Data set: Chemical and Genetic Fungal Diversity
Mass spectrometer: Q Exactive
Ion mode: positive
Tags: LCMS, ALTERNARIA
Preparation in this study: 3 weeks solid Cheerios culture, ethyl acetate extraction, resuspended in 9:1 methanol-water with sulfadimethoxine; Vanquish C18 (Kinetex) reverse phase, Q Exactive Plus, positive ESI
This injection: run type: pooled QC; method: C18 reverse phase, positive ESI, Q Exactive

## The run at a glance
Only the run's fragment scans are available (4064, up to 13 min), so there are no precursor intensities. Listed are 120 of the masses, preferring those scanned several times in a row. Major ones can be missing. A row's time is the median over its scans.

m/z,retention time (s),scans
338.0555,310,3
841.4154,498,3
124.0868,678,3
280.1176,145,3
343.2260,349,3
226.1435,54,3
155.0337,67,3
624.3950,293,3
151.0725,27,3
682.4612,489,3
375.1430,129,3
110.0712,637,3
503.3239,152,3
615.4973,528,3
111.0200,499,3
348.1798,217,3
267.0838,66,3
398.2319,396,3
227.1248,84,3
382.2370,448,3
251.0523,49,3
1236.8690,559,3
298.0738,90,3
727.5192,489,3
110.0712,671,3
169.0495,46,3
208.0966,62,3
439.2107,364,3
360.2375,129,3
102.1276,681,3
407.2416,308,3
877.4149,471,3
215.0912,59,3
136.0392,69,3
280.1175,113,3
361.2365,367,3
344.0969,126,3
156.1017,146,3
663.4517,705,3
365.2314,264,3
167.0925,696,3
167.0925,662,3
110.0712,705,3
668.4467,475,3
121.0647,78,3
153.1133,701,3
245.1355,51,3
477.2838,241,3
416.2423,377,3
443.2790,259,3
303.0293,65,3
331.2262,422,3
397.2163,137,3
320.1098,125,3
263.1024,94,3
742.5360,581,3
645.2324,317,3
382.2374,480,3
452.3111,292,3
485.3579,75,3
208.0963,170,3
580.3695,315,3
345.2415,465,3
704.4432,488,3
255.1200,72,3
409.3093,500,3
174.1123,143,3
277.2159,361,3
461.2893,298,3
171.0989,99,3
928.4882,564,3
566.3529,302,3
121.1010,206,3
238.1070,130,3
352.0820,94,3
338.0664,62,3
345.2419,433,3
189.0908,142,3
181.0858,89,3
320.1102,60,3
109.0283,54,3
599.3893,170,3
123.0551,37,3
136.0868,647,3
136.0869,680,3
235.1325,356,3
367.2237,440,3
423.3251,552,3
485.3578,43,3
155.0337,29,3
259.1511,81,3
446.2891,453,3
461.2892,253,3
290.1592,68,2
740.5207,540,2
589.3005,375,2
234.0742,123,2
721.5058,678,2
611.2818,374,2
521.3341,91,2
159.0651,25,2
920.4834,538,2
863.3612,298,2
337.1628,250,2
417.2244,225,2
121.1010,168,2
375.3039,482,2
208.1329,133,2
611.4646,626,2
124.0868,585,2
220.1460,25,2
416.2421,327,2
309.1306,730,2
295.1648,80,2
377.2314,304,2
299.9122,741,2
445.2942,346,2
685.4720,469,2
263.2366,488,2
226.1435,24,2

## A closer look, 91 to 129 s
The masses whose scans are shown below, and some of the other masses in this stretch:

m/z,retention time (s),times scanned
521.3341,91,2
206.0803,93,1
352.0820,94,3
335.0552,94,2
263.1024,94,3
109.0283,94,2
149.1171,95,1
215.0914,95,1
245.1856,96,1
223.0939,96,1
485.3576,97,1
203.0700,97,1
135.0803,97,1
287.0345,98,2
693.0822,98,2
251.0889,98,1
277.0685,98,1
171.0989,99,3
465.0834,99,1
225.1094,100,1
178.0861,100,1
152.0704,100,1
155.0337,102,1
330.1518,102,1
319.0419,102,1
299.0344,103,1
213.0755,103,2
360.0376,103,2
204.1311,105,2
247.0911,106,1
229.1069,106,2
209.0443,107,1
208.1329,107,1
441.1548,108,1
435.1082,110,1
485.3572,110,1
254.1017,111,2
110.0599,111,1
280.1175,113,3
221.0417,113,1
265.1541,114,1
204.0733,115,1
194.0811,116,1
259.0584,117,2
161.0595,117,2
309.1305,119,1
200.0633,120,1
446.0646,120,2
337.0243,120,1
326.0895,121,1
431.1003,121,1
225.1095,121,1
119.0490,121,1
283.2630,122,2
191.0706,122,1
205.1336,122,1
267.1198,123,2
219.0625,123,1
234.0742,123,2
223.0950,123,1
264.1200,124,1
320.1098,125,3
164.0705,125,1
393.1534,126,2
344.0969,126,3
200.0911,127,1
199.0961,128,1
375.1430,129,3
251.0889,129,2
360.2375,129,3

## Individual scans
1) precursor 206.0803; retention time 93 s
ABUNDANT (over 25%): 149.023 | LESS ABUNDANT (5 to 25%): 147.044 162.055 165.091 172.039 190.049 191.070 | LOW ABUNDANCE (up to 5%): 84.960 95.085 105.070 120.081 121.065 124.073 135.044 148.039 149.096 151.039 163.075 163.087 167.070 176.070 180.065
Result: Formula candidates: C11H12NO3+ 0.34. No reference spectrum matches.

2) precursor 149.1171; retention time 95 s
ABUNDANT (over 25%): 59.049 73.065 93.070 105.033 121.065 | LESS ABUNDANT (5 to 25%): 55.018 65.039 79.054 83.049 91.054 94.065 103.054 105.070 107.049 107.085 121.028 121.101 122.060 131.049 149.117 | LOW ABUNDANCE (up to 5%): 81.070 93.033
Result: C7H17O3+; most likely C7H16O3 as [M+H]+. No structure assigned.

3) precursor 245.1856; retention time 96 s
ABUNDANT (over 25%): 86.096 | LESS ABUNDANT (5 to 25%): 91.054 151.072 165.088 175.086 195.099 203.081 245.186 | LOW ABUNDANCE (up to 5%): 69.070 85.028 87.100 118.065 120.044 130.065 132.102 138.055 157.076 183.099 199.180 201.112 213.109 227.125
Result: C12H25N2O3+; most likely C12H24N2O3 as [M+H]+. No structure assigned.
Annotated peaks:
69.070 C5H9+
86.096 C5H12N+
91.054 C7H7+
130.065 C9H8N+
245.186 precursor
Chance of each structure for C12H24N2O3 [M+H]+:
Isoleucylisoleucine, CCC(C)C(N)C(=O)NC(C(=O)O)C(C)CC 0.09
H-Leu-Ile-OH, CCC(C)C(NC(=O)C(N)CC(C)C)C(=O)O 0.08
Leucylleucine, CC(C)CC(N)C(=O)NC(CC(C)C)C(=O)O 0.07
H-Ile-Leu-OH, CCC(C)C(N)C(=O)NC(CC(C)C)C(=O)O 0.05
other 0.71

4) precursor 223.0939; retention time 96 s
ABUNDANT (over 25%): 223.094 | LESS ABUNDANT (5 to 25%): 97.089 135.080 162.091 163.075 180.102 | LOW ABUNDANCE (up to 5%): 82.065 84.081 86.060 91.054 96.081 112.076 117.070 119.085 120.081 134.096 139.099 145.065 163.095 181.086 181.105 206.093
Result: Fragments with one fitting formula: 120.081 C8H10N+, 112.076 C6H10NO+, 86.060 C4H8NO+, 84.081 C5H10N+, 82.065 C5H8N+. Formula: undetermined. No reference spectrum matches.

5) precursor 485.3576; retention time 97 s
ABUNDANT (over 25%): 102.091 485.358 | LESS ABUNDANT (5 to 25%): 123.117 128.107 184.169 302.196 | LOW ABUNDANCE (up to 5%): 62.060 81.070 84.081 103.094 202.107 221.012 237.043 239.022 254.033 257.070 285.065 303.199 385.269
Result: [M+H]+ of C26H48N2O6, probably CC1(C)CC(OC(=O)CCC(=O)OC2CC(C)(C)N(CCO)C(C)(C)C2)CC(C)(C)N1CCO. Likely class: Piperidines.
Annotated peaks:
102.091 C5H12NO+
123.117 C9H15+
128.107 C7H14NO+
184.169 C11H22NO+
302.196 C15H28NO5+
485.358 precursor
Chance of each structure for C26H48N2O6 [M+H]+:
CC1(C)CC(OC(=O)CCC(=O)OC2CC(C)(C)N(CCO)C(C)(C)C2)CC(C)(C)N1CCO 0.72
CCON1C(C)(C)CC(OC(=O)CCC(=O)OC2CC(C)(C)N(OCC)C(C)(C)C2)CC1(C)C 0.04
other 0.24

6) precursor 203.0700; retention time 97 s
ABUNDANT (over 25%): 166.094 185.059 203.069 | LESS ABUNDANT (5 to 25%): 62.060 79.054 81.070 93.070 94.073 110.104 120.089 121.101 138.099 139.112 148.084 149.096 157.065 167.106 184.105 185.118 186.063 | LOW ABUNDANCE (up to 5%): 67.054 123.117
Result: Tentative composition C12H11O3+.
Annotated peaks:
67.054 C5H7+
79.054 C6H7+
157.065 C11H9O+
185.059 C12H9O2+
203.069 precursor

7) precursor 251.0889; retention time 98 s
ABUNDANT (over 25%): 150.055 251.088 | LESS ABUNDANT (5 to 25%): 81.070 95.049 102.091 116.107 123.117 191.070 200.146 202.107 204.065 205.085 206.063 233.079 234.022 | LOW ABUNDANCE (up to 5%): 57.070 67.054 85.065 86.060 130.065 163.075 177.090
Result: Tentative composition C11H16NaO5+. This ion alone may not settle the call.

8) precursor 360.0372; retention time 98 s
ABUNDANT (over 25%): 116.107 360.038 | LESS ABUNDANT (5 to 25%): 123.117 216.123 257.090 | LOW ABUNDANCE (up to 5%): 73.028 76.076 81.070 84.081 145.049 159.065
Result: Fragments with one fitting formula: 159.065 C7H11O4+, 145.049 C6H9O4+, 123.117 C9H15+, 116.107 C6H14NO+, 84.081 C5H10N+, 81.070 C6H9+, 76.076 C3H10NO+, 73.028 C3H5O2+. Formula candidates: C12H17ClNNaO6P+ 0.19. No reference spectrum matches.

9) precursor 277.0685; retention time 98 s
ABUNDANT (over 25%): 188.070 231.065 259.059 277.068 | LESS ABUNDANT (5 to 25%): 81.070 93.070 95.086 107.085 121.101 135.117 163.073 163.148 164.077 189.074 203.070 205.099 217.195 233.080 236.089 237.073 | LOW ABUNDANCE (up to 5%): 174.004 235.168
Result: Tentative composition C12H14NaO6+. This ion alone may not settle the call.

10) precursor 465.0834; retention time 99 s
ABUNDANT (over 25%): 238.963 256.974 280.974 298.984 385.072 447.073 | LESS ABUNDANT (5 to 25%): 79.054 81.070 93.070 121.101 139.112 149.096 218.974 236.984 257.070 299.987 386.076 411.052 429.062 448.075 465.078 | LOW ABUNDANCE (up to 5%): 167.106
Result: Losses from the precursor: H2O to 447.073, 2 H2O to 429.062. Fragments with one fitting formula: 149.096 C10H13O+, 139.112 C9H15O+, 121.101 C9H13+, 93.070 C7H9+, 81.070 C6H9+, 79.054 C6H7+. Formula candidates: C21H21O10S+ 0.35; C16H22ClN4O8S+ 0.29; C15H22N4O9PS+ 0.17. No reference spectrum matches.

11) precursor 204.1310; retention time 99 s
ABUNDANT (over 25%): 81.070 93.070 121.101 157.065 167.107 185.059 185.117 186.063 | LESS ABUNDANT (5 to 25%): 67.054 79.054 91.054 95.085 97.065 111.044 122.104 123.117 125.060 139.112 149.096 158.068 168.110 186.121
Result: C10H19O4+; most likely C10H18O4 as [M+H]+. No structure assigned. The selected precursor is its M+1 isotope peak.

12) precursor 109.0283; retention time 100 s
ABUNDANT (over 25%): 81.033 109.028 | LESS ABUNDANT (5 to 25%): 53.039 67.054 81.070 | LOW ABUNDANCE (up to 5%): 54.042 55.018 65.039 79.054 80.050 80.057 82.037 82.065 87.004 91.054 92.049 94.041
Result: Tentatively 5-Hydroxymethyl-2-furancarboxaldehyde, O=Cc1ccc(CO)o1 or a related isomer (C6H6O3, [M+H-H2O]+).
Annotated peaks:
53.039 C4H5+
81.033 C5H5O+
109.028 precursor
Chance of each structure:
5-Hydroxymethyl-2-furancarboxaldehyde, O=Cc1ccc(CO)o1 as [M+H-H2O]+ 0.27
1,4-benzoquinone, O=C1C=CC(=O)C=C1 as [M+H]+ 0.04
other 0.69

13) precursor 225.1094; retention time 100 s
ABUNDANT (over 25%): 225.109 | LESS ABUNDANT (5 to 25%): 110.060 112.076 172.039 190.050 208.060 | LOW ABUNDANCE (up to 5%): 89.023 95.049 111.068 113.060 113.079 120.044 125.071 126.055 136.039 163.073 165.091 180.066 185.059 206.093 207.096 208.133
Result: Tentative composition C10H18NaO4+. This scan alone may not settle the call.

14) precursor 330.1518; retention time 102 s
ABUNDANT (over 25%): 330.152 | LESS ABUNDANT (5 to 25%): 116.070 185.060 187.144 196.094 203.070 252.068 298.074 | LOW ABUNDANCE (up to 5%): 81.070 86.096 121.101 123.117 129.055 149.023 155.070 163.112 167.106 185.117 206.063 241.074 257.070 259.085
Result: Fragments with one fitting formula: 163.112 C11H15O+, 129.055 C6H9O3+, 123.117 C9H15+, 121.101 C9H13+, 116.070 C5H10NO2+, 86.096 C5H12N+, 81.070 C6H9+. Often a marker: 86.096 (leucine or isoleucine immonium); isomers are possible. Formula: undetermined. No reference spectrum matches.

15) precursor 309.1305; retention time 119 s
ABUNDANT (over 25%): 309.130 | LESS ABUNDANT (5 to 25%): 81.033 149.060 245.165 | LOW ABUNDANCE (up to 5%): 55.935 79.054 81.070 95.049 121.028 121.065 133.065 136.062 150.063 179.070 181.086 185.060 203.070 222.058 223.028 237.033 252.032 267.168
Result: C14H22NaO6+; most likely C14H22O6 as [M+Na]+. No structure assigned. This scan alone may not settle the call.
Annotated peaks:
79.054 C6H7+
81.033 C5H5O+
81.070 C6H9+
95.049 C6H7O+
121.028 C7H5O2+
121.065 C8H9O+
133.065 C9H9O+
149.060 C9H9O2+
179.070 C10H11O3+
181.086 C10H13O3+
185.060 C12H9O2+
203.070 C12H11O3+
309.130 precursor

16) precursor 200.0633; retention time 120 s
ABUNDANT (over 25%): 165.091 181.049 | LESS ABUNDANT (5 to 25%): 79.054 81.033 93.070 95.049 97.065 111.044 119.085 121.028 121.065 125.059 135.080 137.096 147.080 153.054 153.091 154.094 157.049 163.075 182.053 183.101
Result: C9H11O5+; most likely C9H10O5 as [M+H]+. No structure assigned. The selected precursor is its M+1 isotope peak.

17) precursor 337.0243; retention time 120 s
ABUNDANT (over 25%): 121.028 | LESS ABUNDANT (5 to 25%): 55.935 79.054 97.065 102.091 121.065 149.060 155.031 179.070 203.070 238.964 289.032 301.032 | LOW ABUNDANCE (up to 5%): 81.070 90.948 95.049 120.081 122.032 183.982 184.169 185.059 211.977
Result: Likely iron adduct ion: FeC13H15NO6+. This scan alone may not settle the call.

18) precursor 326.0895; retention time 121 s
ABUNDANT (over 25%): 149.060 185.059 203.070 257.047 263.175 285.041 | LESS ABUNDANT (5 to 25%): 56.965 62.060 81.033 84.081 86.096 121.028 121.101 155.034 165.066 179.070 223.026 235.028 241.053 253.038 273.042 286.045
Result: Losses from the precursor: C3H9NO2 to 235.028. Fragments with one fitting formula: 155.034 C7H7O4+, 121.101 C9H13+, 86.096 C5H12N+, 84.081 C5H10N+, 81.033 C5H5O+, 62.060 C2H8NO+. Often a marker: 84.081 (lysine or pipecolate immonium); isomers are possible. Formula: undetermined. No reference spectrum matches.

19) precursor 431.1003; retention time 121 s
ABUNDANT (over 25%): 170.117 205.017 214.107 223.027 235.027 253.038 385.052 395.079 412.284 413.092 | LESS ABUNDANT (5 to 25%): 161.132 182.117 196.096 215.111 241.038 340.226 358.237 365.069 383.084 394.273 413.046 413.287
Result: Losses from the precursor: 2 H2O to 395.079. Fragments with one fitting formula: 170.117 C9H16NO2+, 161.132 C12H17+. Formula: undetermined. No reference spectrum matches.

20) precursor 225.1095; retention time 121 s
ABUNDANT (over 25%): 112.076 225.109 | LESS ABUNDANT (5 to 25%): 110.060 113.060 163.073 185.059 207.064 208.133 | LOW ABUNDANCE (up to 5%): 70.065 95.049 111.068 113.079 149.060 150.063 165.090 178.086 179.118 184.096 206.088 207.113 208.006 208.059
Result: Tentative composition C10H18NaO4+. This scan alone may not settle the call.

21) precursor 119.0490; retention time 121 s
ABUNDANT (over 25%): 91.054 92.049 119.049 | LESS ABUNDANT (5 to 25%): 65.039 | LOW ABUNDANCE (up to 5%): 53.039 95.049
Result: Ion formula C8H7O+; adduct and structure open.
Annotated peaks:
65.039 C5H5+
91.054 C7H7+
119.049 precursor

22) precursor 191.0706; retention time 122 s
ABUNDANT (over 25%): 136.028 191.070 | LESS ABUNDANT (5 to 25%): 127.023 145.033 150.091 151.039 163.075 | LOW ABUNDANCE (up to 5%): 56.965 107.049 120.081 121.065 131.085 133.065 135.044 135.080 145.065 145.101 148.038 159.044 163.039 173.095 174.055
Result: Likely calcium adduct ion: CaC5H15N2O3+.

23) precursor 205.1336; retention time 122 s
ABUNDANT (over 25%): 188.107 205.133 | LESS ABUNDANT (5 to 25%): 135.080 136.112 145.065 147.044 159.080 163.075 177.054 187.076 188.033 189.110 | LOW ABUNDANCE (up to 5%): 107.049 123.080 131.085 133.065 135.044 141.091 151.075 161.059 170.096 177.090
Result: Tentative composition C12H17N2O+.
Annotated peaks:
107.049 C7H7O+
131.085 C10H11+
135.080 C9H11O+
136.112 C9H14N+
145.065 C10H9O+
159.080 C11H11O+
188.107 C12H14NO+
205.133 precursor

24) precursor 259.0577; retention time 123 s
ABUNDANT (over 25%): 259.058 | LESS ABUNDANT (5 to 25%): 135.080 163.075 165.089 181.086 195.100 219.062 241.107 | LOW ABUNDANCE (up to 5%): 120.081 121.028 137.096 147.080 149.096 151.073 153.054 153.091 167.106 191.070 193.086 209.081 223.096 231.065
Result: Fragments with one fitting formula: 153.054 C8H9O3+, 135.080 C9H11O+. Formula: undetermined. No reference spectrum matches.

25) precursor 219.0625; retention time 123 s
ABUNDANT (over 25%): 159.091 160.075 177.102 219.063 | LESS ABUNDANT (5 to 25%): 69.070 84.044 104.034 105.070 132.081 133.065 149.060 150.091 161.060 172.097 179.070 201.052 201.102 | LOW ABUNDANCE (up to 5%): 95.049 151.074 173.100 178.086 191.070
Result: Tentative composition C10H12NaO4+.

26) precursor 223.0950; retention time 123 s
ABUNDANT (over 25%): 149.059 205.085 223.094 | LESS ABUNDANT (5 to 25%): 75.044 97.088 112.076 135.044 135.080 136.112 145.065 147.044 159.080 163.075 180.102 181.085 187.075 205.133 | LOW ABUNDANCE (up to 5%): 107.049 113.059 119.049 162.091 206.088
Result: Losses from the precursor: H2O to 205.085, 2 H2O to 187.075, C2H2O to 181.085, CH2O2 + H2O to 159.080. Fragments with one fitting formula: 135.080 C9H11O+, 113.059 C6H9O2+, 112.076 C6H10NO+, 107.049 C7H7O+, 75.044 C3H7O2+. Formula: undetermined. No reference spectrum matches.

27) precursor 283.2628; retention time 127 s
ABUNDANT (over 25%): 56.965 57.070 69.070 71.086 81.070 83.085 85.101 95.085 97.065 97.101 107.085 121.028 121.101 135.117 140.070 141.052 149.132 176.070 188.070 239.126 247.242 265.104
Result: Losses from the precursor: 2 H2O to 247.242. Fragments with one fitting formula: 97.101 C7H13+, 97.065 C6H9O+, 95.085 C7H11+, 85.101 C6H13+, 83.085 C6H11+, 81.070 C6H9+, 71.086 C5H11+, 69.070 C5H9+, 57.070 C4H9+. Formula: undetermined. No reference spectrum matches.

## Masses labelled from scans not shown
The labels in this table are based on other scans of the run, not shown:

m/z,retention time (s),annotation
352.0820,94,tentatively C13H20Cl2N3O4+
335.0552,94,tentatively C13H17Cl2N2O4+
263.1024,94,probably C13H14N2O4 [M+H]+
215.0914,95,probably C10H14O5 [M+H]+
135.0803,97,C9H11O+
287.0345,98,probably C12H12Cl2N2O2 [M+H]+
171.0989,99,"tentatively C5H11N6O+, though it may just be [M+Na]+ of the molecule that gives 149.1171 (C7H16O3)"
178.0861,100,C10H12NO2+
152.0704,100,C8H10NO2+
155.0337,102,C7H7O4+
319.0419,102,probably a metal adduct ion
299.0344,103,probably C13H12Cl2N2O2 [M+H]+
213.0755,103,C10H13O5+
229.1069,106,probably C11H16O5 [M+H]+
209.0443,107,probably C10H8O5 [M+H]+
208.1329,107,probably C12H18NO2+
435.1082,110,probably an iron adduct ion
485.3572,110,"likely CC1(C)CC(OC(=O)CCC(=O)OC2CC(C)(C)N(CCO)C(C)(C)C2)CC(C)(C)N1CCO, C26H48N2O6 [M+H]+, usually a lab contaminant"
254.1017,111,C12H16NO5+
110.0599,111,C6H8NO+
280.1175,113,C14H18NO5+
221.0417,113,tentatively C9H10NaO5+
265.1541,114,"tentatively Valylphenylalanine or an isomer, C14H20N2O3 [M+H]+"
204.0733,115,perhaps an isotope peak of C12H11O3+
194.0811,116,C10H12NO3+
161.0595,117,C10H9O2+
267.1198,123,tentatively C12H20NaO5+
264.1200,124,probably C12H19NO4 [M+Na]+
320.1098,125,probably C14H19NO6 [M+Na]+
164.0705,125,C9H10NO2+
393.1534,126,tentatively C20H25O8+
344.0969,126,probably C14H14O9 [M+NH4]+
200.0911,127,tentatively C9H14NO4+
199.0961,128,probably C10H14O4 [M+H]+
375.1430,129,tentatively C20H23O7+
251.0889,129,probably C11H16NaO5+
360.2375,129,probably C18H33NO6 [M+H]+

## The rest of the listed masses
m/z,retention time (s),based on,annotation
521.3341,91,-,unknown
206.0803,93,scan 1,unknown
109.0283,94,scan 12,"tentatively 5-Hydroxymethyl-2-furancarboxaldehyde or an isomer, C6H6O3 [M+H-H2O]+"
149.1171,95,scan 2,probably C7H16O3 [M+H]+
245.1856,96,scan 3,probably C12H24N2O3 [M+H]+
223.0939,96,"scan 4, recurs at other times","unknown (perhaps background, or a peak's tail)"
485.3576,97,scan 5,"likely CC1(C)CC(OC(=O)CCC(=O)OC2CC(C)(C)N(CCO)C(C)(C)C2)CC(C)(C)N1CCO, C26H48N2O6 [M+H]+, usually a lab contaminant"
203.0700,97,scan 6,tentatively C12H11O3+
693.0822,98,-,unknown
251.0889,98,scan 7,tentatively C11H16NaO5+
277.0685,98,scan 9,tentatively C12H14NaO6+
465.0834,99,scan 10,unknown
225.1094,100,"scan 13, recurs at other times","tentatively C10H18NaO4+ (perhaps background, or a peak's tail)"
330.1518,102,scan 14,unknown
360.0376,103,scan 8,unknown
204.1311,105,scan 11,perhaps an isotope peak of C10H19O4+
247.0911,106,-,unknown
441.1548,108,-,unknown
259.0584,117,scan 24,unknown
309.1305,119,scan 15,probably C14H22O6 [M+Na]+
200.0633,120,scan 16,perhaps an isotope peak of C9H11O5+
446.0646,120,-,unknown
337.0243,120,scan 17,probably an iron adduct ion
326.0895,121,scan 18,unknown
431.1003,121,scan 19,unknown
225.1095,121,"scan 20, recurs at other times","tentatively C10H18NaO4+ (perhaps background, or a peak's tail)"
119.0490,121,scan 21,C8H7O+
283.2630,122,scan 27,unknown
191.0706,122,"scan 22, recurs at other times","probably a calcium adduct ion (perhaps background, or a peak's tail)"
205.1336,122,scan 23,tentatively C12H17N2O+
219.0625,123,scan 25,tentatively C10H12NaO4+
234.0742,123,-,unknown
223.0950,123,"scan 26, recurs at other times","unknown (perhaps background, or a peak's tail)"